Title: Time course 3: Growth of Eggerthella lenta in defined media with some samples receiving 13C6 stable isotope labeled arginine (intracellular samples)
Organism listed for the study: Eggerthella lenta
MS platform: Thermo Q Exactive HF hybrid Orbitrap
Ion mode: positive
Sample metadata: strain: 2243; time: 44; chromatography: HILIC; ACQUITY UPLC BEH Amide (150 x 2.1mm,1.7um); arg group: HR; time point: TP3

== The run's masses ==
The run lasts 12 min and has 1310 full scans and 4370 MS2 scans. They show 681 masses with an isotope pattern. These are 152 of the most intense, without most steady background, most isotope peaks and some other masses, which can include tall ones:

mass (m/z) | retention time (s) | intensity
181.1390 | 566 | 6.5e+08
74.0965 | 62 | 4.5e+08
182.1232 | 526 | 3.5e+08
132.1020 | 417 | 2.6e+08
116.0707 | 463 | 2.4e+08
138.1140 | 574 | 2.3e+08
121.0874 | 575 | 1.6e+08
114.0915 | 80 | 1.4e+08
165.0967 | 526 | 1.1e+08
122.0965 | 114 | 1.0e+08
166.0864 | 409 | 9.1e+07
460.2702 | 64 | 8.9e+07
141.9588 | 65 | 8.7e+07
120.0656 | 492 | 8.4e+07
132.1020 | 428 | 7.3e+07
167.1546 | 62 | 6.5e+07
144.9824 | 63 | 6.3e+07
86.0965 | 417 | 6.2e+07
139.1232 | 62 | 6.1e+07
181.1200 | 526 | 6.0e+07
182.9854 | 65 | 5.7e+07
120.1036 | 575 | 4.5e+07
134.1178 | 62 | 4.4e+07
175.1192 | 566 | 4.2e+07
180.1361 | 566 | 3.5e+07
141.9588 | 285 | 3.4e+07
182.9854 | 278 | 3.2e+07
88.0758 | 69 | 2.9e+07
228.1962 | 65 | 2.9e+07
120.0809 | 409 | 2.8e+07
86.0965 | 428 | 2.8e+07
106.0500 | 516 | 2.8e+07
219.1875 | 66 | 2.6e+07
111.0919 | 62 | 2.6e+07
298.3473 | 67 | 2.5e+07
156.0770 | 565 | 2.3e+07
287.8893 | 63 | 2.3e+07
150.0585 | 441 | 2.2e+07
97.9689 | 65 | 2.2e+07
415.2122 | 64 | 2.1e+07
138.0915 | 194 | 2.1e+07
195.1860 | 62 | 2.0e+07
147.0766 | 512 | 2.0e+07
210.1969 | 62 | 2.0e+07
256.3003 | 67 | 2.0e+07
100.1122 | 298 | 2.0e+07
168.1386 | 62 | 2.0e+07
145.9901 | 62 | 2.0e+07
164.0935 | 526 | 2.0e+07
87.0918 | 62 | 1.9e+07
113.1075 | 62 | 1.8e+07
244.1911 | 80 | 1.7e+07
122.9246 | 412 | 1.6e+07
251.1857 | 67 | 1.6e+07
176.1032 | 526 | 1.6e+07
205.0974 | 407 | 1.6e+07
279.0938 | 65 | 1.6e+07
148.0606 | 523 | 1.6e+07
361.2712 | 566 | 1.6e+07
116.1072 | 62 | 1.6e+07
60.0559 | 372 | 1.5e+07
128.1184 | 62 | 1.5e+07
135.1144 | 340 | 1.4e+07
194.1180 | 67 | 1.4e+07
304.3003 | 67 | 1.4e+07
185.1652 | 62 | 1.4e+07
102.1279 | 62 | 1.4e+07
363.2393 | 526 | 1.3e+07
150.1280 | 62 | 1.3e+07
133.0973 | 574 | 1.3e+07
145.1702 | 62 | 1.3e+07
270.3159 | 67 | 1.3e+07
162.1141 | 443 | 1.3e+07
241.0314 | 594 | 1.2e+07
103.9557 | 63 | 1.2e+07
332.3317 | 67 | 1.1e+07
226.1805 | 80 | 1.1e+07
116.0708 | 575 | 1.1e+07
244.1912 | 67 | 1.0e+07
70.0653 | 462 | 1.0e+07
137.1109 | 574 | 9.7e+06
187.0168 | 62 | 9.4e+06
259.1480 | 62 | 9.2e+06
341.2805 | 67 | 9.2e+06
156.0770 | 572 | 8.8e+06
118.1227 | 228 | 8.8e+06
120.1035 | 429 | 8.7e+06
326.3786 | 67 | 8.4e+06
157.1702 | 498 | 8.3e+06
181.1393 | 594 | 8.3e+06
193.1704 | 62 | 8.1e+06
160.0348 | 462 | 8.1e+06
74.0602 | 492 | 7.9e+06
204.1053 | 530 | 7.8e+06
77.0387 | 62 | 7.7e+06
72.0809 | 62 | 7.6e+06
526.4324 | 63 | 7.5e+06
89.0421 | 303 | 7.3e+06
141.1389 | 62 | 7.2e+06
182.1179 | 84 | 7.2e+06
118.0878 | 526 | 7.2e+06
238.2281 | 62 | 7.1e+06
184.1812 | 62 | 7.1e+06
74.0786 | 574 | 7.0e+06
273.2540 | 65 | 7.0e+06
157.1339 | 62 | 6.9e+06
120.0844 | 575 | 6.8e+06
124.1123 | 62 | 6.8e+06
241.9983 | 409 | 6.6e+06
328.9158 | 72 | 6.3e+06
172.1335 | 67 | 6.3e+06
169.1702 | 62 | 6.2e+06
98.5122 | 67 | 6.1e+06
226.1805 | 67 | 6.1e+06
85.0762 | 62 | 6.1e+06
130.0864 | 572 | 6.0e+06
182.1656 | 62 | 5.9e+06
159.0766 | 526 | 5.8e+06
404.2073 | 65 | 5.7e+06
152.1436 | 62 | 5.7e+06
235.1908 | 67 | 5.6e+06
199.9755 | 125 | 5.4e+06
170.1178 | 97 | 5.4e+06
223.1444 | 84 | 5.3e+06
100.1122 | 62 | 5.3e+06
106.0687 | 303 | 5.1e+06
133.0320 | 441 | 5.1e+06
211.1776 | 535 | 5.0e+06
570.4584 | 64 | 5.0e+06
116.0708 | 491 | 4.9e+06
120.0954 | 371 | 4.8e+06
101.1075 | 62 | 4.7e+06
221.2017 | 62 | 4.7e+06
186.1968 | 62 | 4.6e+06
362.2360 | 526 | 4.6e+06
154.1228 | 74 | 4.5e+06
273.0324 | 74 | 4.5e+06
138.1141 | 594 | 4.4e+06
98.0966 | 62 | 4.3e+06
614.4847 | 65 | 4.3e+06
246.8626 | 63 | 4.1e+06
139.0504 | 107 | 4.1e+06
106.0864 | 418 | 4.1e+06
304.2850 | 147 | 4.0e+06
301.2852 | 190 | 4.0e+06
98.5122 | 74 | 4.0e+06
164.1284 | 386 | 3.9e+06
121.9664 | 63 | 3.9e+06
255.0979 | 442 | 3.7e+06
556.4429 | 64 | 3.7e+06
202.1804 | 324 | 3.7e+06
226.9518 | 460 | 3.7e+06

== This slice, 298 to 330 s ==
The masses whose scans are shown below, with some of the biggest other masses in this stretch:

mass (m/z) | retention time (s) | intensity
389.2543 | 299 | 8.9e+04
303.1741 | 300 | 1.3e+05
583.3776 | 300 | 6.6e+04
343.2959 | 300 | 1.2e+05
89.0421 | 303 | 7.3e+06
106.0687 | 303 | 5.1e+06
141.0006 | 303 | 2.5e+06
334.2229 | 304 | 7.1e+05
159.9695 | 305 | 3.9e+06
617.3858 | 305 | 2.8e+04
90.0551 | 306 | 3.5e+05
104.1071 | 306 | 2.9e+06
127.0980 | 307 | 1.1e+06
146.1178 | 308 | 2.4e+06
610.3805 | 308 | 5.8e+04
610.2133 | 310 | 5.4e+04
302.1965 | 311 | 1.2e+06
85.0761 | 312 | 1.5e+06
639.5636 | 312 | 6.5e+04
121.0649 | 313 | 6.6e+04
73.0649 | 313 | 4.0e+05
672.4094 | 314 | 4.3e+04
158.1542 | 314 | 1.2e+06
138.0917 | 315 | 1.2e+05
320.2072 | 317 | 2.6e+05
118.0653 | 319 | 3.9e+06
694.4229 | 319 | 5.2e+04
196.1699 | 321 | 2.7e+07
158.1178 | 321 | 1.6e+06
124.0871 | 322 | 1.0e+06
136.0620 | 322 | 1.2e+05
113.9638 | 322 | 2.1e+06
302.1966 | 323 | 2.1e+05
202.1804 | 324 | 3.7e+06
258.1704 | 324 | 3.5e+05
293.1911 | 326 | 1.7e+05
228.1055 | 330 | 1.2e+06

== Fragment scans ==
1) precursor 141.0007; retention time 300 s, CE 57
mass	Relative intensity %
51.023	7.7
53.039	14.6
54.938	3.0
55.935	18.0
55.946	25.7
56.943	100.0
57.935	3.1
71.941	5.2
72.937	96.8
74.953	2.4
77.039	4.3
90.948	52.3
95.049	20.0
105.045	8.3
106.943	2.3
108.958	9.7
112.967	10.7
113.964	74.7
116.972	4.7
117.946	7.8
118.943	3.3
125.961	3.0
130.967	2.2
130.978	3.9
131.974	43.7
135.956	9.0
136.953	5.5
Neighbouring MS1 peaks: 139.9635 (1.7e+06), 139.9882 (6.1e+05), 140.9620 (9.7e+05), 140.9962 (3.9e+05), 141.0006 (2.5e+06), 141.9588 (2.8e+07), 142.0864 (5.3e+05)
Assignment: Likely inorganic or metal-containing ion. (p = 0.80)

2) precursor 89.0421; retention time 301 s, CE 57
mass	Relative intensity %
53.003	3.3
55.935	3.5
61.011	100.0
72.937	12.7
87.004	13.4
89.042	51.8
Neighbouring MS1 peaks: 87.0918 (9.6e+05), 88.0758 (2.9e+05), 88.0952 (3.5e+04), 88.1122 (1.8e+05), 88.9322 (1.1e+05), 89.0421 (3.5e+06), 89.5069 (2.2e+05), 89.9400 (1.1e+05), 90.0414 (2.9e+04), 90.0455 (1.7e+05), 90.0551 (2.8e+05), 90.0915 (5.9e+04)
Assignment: C4H9S+; most likely C4H8S as [M+H]+. No structure assigned. (p = 0.75).
Structure candidates for C4H8S [M+H]+, most likely first: Tetrahydrothiophene, C1CCSC1: 0.40; CS12CC1C2: 0.04; but-2-ene-2-thiol, CC=C(C)S: 0.03; 1-(methylthio)prop-1-ene, CC=CSC: 0.03; other: 0.50
Fragment ions: 61.011: C2H5S+ (C2H4 lost); 89.042: precursor

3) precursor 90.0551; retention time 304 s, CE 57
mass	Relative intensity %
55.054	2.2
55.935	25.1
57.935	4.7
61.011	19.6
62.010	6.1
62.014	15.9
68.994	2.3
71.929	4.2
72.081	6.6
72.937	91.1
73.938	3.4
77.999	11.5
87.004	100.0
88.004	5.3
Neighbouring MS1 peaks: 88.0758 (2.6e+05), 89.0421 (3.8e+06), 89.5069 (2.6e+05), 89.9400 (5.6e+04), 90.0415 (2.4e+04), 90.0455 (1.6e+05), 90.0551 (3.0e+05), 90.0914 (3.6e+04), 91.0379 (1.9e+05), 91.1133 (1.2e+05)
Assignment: Composition C3H8NO2+; not identified further. Some main peaks are unassigned, so the spectrum may be mixed. The spectrum may be mixed.

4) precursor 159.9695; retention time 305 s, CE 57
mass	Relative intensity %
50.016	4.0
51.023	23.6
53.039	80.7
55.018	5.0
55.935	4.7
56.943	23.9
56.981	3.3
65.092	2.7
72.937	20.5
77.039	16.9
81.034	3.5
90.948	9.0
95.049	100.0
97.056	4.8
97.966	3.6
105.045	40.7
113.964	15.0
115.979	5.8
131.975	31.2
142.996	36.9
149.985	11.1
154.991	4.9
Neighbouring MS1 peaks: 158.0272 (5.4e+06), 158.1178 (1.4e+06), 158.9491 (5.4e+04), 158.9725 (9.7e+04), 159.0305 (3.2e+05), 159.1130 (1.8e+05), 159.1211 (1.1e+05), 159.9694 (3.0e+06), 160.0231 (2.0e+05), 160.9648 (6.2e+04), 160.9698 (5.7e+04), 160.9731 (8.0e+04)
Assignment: Precursor loses CO to 131.975, CH2O2 to 113.964.

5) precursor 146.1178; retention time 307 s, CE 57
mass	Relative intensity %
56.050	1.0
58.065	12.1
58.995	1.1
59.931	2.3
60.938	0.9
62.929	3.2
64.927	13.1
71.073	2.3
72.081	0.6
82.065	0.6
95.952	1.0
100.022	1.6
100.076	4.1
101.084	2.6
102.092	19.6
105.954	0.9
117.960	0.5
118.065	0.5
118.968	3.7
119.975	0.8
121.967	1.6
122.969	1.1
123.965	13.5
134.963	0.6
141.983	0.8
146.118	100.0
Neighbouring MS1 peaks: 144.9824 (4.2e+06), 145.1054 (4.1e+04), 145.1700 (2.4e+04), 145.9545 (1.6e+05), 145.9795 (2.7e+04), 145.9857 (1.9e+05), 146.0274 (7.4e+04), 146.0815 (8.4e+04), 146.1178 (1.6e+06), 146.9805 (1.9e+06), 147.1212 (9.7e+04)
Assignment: Tentatively 2-(4-methylmorpholin-4-ium-4-yl)ethanol, C[N+]1(CCO)CCOCC1 (C7H16NO2, [M]+). (p = 0.68).
Structure candidates for C7H16NO2 [M]+, most likely first: 2-(4-methylmorpholin-4-ium-4-yl)ethanol, C[N+]1(CCO)CCOCC1: 0.68; other: 0.32
Fragment ions: 56.050: C3H6N+ (C4H10O2 lost); 58.065: C3H8N+ (C4H8O2 lost); 100.076: C5H10NO+ (C2H6O lost); 102.092: C5H12NO+ (C2H4O lost); 146.118: precursor

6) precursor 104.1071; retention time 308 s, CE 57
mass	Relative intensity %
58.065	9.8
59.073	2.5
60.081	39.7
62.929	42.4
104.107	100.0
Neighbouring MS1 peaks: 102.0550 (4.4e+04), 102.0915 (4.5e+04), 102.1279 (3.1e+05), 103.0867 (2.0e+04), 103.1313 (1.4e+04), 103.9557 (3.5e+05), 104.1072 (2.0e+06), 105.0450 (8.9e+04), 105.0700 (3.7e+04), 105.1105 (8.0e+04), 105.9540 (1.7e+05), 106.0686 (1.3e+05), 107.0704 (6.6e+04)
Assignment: C5H14NO, seen as [M]+; assigned to Choline, C[N+](C)(C)CCO. (p = 0.92). Likely class: Organonitrogen compounds.
Structure candidates for C5H14NO [M]+, most likely first: Choline, C[N+](C)(C)CCO: 0.92; other: 0.08
Fragment ions: 58.065: C3H8N+ dimethyliminium; 60.081: C3H10N+ protonated trimethylamine; 104.107: precursor

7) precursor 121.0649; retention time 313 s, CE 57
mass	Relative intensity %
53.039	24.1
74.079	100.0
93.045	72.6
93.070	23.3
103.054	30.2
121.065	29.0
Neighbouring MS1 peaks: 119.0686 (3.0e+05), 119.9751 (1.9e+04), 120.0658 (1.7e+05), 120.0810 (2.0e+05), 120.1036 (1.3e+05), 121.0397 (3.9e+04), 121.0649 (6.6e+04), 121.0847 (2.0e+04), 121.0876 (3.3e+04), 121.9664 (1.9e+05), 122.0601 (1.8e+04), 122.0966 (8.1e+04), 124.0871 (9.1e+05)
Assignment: Ion formula probably C8H9O+. The spectrum may be mixed.

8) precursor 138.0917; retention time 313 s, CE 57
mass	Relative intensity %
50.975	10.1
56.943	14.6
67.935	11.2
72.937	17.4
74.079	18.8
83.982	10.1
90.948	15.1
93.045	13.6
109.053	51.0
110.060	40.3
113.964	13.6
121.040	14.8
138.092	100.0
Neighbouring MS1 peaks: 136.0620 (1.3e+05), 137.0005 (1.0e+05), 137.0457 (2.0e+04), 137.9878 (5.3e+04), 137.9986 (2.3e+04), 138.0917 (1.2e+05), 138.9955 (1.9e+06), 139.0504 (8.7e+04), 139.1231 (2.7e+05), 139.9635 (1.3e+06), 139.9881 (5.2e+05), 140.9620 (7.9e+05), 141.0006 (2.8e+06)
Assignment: C8H12NO+; most likely C8H11NO as [M+H]+. No structure assigned.

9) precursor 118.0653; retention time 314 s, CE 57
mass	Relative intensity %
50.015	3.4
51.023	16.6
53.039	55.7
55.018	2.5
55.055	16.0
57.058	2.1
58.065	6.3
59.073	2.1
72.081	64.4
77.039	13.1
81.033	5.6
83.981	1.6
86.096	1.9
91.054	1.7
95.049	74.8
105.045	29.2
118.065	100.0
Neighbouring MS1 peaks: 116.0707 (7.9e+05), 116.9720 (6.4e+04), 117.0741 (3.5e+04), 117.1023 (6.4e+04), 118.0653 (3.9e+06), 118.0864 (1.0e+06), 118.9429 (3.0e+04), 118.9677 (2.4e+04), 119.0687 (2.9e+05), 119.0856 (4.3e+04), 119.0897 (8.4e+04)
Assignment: Composition C8H8N+; not identified further.

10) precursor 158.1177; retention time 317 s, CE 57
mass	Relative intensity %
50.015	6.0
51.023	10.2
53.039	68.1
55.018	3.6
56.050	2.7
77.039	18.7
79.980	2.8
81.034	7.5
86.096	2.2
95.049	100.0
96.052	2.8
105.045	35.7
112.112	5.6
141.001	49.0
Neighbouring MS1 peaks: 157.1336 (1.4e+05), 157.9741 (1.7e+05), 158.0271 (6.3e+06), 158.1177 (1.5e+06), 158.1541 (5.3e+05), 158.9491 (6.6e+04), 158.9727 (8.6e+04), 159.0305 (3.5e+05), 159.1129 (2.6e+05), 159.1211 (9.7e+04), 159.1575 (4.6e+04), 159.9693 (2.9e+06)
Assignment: Composition C8H16NO2+; not identified further. (p = 0.98).
Fragment ions: 51.023: C4H3+; 53.039: C4H5+; 77.039: C6H5+; 81.034: C5H5O+; 95.049: C6H7O+; 112.112: C7H14N+ (CH2O2 lost)

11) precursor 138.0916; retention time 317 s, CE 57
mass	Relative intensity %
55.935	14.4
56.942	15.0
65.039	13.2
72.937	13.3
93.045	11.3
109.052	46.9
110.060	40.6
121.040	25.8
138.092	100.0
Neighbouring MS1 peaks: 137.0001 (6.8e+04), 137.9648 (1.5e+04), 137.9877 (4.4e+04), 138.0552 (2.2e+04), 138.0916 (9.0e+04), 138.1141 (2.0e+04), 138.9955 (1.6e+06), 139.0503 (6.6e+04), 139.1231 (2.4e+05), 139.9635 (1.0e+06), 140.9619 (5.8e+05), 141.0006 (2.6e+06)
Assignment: C8H12NO+; most likely C8H11NO as [M+H]+. No structure assigned. (p = 0.95).
Fragment ions: 65.039: C5H5+ (C3H7NO lost); 109.052: C6H7NO+•; 110.060: C6H8NO+ (C2H4 lost); 138.092: precursor

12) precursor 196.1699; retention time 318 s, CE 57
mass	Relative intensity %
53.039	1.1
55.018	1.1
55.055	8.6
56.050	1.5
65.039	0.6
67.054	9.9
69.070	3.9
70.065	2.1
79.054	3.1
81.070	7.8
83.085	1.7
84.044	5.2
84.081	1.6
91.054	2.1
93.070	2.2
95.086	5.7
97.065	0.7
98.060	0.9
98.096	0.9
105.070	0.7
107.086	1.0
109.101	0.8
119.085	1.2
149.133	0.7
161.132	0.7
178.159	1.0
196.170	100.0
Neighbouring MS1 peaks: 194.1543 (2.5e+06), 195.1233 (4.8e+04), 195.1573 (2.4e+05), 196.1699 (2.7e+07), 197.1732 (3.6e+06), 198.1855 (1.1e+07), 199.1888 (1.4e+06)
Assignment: C12H22NO+; most likely C12H21NO as [M+H]+. No structure assigned. (p = 0.74).
Structure candidates for C12H21NO [M+H]+, most likely first: 5-[(E)-oct-1-enyl]pyrrolidin-2-one, CCCCCCC=CC1CCC(=O)N1: 0.16; other: 0.84
Fragment ions: 53.039: C4H5+; 55.018: C3H3O+; 55.055: C4H7+; 56.050: C3H6N+; 65.039: C5H5+; 67.054: C5H7+; 69.070: C5H9+; 70.065: C4H8N+; 79.054: C6H7+; 81.070: C6H9+; 83.085: C6H11+; 84.044: C4H6NO+; 84.081: C5H10N+; 91.054: C7H7+; 93.070: C7H9+; 95.086: C7H11+; 97.065: C6H9O+ (C6H13N lost); 98.060: C5H8NO+ (C7H14 lost); 98.096: C6H12N+ (C6H10O lost); 105.070: C8H9+; 107.086: C8H11+ (C4H11NO lost); 109.101: C8H13+ (C4H9NO lost); 119.085: C9H11+; 149.133: C11H17+ (CH5NO lost); 161.132: C12H17+ (H2O + NH3 lost); 178.159: C12H20N+ (H2O lost); 196.170: precursor

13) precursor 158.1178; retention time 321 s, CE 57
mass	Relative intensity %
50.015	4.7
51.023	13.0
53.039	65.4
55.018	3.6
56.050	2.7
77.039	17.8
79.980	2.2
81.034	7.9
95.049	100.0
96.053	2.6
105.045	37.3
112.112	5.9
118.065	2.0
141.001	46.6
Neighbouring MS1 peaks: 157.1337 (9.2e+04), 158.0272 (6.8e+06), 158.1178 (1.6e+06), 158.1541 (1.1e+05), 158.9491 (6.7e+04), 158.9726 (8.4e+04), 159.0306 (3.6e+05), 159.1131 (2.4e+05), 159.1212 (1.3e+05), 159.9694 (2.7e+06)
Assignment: Composition C8H16NO2+; not identified further. (p = 0.98).
Fragment ions: 51.023: C4H3+; 53.039: C4H5+; 77.039: C6H5+; 81.034: C5H5O+; 95.049: C6H7O+; 112.112: C7H14N+ (CH2O2 lost)

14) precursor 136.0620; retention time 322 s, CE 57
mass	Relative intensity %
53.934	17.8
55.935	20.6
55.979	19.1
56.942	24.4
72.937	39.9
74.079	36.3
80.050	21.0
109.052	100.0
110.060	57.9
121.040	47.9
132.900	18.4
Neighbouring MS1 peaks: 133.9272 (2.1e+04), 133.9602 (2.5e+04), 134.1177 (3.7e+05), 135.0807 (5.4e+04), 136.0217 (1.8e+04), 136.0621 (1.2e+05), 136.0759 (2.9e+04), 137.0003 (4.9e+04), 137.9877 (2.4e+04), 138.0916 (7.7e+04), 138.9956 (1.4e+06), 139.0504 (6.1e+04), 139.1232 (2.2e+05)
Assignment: Ion formula probably C5H6N5+. This scan alone may not settle the call. Some main peaks are unassigned, so the spectrum may be mixed.

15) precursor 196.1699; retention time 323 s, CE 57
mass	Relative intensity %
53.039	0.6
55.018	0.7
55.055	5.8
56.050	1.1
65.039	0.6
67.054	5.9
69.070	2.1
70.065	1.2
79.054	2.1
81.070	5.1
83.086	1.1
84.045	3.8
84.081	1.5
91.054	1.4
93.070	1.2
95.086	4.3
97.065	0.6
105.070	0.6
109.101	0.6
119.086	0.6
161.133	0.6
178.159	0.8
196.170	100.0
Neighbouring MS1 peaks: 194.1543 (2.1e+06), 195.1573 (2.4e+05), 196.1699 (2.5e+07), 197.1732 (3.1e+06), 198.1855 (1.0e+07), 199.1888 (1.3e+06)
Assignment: C12H22NO+; most likely C12H21NO as [M+H]+. No structure assigned. (p = 0.75).
Structure candidates for C12H21NO [M+H]+, most likely first: 5-[(E)-oct-1-enyl]pyrrolidin-2-one, CCCCCCC=CC1CCC(=O)N1: 0.16; other: 0.84
Fragment ions: 53.039: C4H5+; 55.018: C3H3O+; 55.055: C4H7+; 56.050: C3H6N+; 65.039: C5H5+; 67.054: C5H7+; 69.070: C5H9+; 70.065: C4H8N+; 79.054: C6H7+; 81.070: C6H9+; 83.086: C6H11+; 84.045: C4H6NO+; 84.081: C5H10N+; 91.054: C7H7+; 93.070: C7H9+; 95.086: C7H11+; 97.065: C6H9O+ (C6H13N lost); 105.070: C8H9+; 109.101: C8H13+ (C4H9NO lost); 119.086: C9H11+; 161.133: C12H17+ (H2O + NH3 lost); 178.159: C12H20N+ (H2O lost); 196.170: precursor

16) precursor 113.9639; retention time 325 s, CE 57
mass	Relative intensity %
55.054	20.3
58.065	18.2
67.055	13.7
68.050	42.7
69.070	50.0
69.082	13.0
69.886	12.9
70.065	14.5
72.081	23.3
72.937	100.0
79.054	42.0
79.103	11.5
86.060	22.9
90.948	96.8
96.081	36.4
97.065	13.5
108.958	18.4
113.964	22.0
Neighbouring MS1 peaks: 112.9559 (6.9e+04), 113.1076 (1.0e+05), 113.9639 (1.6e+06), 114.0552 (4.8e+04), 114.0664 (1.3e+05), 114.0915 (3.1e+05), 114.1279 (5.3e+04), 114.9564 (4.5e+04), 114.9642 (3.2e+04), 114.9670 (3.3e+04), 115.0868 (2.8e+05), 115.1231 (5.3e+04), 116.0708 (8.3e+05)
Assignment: Likely iron adduct ion: FeC2H4NO+. (p = 0.97)

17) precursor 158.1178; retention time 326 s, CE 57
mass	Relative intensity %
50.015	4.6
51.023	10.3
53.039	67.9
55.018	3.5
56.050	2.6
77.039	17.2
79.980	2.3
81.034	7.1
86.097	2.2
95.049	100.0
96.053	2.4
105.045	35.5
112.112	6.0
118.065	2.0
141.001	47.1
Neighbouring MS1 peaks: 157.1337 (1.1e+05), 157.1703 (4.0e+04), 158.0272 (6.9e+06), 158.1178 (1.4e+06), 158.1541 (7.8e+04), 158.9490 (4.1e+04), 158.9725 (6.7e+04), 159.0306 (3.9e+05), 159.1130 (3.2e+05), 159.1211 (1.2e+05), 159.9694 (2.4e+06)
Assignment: Composition C8H16NO2+; not identified further. (p = 0.98).
Fragment ions: 51.023: C4H3+; 53.039: C4H5+; 77.039: C6H5+; 81.034: C5H5O+; 95.049: C6H7O+; 112.112: C7H14N+ (CH2O2 lost)

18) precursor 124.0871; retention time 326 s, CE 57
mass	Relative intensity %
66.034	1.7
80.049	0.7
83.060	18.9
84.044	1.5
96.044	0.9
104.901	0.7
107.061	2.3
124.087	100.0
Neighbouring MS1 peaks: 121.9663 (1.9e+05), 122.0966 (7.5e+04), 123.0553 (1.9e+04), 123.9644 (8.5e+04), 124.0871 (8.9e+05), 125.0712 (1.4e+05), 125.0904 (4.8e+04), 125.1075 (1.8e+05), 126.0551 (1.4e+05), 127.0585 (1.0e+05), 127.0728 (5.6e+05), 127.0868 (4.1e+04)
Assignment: Composition C6H10N3+; not identified further. (p = 1.00). Likely class: Diazines.
Fragment ions: 66.034: C4H4N+ (C2H6N2 lost); 83.060: C4H7N2+ (C2H3N lost); 107.061: C6H7N2+ (NH3 lost); 124.087: precursor

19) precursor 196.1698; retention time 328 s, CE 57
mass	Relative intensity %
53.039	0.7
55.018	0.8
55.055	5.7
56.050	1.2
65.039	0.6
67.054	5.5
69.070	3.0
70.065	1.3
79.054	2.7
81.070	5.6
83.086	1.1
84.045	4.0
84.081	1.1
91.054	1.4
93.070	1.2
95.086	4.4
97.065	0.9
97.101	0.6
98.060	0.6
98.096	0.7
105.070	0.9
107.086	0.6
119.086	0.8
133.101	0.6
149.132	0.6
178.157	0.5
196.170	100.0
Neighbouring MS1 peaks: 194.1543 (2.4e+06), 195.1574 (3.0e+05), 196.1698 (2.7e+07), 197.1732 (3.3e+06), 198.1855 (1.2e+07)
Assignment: C12H22NO+; most likely C12H21NO as [M+H]+. No structure assigned. (p = 0.74).
Structure candidates for C12H21NO [M+H]+, most likely first: 5-[(E)-oct-1-enyl]pyrrolidin-2-one, CCCCCCC=CC1CCC(=O)N1: 0.16; other: 0.84
Fragment ions: 53.039: C4H5+; 55.018: C3H3O+; 55.055: C4H7+; 56.050: C3H6N+; 65.039: C5H5+; 67.054: C5H7+; 69.070: C5H9+; 70.065: C4H8N+; 79.054: C6H7+; 81.070: C6H9+; 83.086: C6H11+; 84.045: C4H6NO+; 84.081: C5H10N+; 91.054: C7H7+; 93.070: C7H9+; 95.086: C7H11+; 97.065: C6H9O+ (C6H13N lost); 97.101: C7H13+ (C5H9NO lost); 98.060: C5H8NO+ (C7H14 lost); 98.096: C6H12N+ (C6H10O lost); 105.070: C8H9+; 107.086: C8H11+ (C4H11NO lost); 119.086: C9H11+; 133.101: C10H13+; 149.132: C11H17+ (CH5NO lost); 196.170: precursor

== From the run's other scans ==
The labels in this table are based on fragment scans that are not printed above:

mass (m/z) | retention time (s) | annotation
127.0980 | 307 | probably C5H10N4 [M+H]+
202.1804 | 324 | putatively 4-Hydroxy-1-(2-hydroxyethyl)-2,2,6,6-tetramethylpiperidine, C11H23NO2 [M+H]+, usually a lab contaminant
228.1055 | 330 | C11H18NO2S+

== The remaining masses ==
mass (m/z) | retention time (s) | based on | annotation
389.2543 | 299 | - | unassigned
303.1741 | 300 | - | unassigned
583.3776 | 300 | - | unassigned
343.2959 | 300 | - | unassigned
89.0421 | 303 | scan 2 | probably C4H8S [M+H]+
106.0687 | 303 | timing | probably [M+NH4]+ of the molecule that gives 89.0421 (C4H8S)
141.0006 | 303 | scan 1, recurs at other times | probably an inorganic or metal-containing ion (perhaps background, or a peak's tail)
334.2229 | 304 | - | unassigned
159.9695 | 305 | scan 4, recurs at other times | unassigned (perhaps background, or a peak's tail)
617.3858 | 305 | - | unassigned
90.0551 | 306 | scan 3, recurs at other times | probably C3H8NO2+ (the spectrum may be mixed) (perhaps background, or a peak's tail)
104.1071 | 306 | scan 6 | Choline, C5H14NO [M]+
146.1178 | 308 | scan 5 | tentatively 2-(4-methylmorpholin-4-ium-4-yl)ethanol, C7H16NO2 [M]+
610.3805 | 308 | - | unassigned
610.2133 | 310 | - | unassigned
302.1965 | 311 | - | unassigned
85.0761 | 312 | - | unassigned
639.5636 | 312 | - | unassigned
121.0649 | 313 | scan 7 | tentatively C8H9O+ (the spectrum may be mixed)
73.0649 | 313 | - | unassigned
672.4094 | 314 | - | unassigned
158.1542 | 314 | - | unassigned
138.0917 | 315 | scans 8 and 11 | probably C8H11NO [M+H]+
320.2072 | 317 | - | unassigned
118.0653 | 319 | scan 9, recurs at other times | probably C8H8N+ (perhaps background, or a peak's tail)
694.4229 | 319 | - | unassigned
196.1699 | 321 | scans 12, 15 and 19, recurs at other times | probably C12H21NO [M+H]+ (perhaps background, or a peak's tail)
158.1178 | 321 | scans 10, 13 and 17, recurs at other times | C8H16NO2+ (perhaps background, or a peak's tail)
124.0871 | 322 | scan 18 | C6H10N3+
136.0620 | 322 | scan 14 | tentatively C5H6N5+ (the spectrum may be mixed)
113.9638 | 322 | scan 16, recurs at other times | probably an iron adduct ion (perhaps background, or a peak's tail)
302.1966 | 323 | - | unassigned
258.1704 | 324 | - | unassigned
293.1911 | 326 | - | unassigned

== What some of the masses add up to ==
- At 303 s, 2 masses probably come from one molecule, C4H8S: 89.0421 [M+H]+ and 106.0687 [M+NH4]+.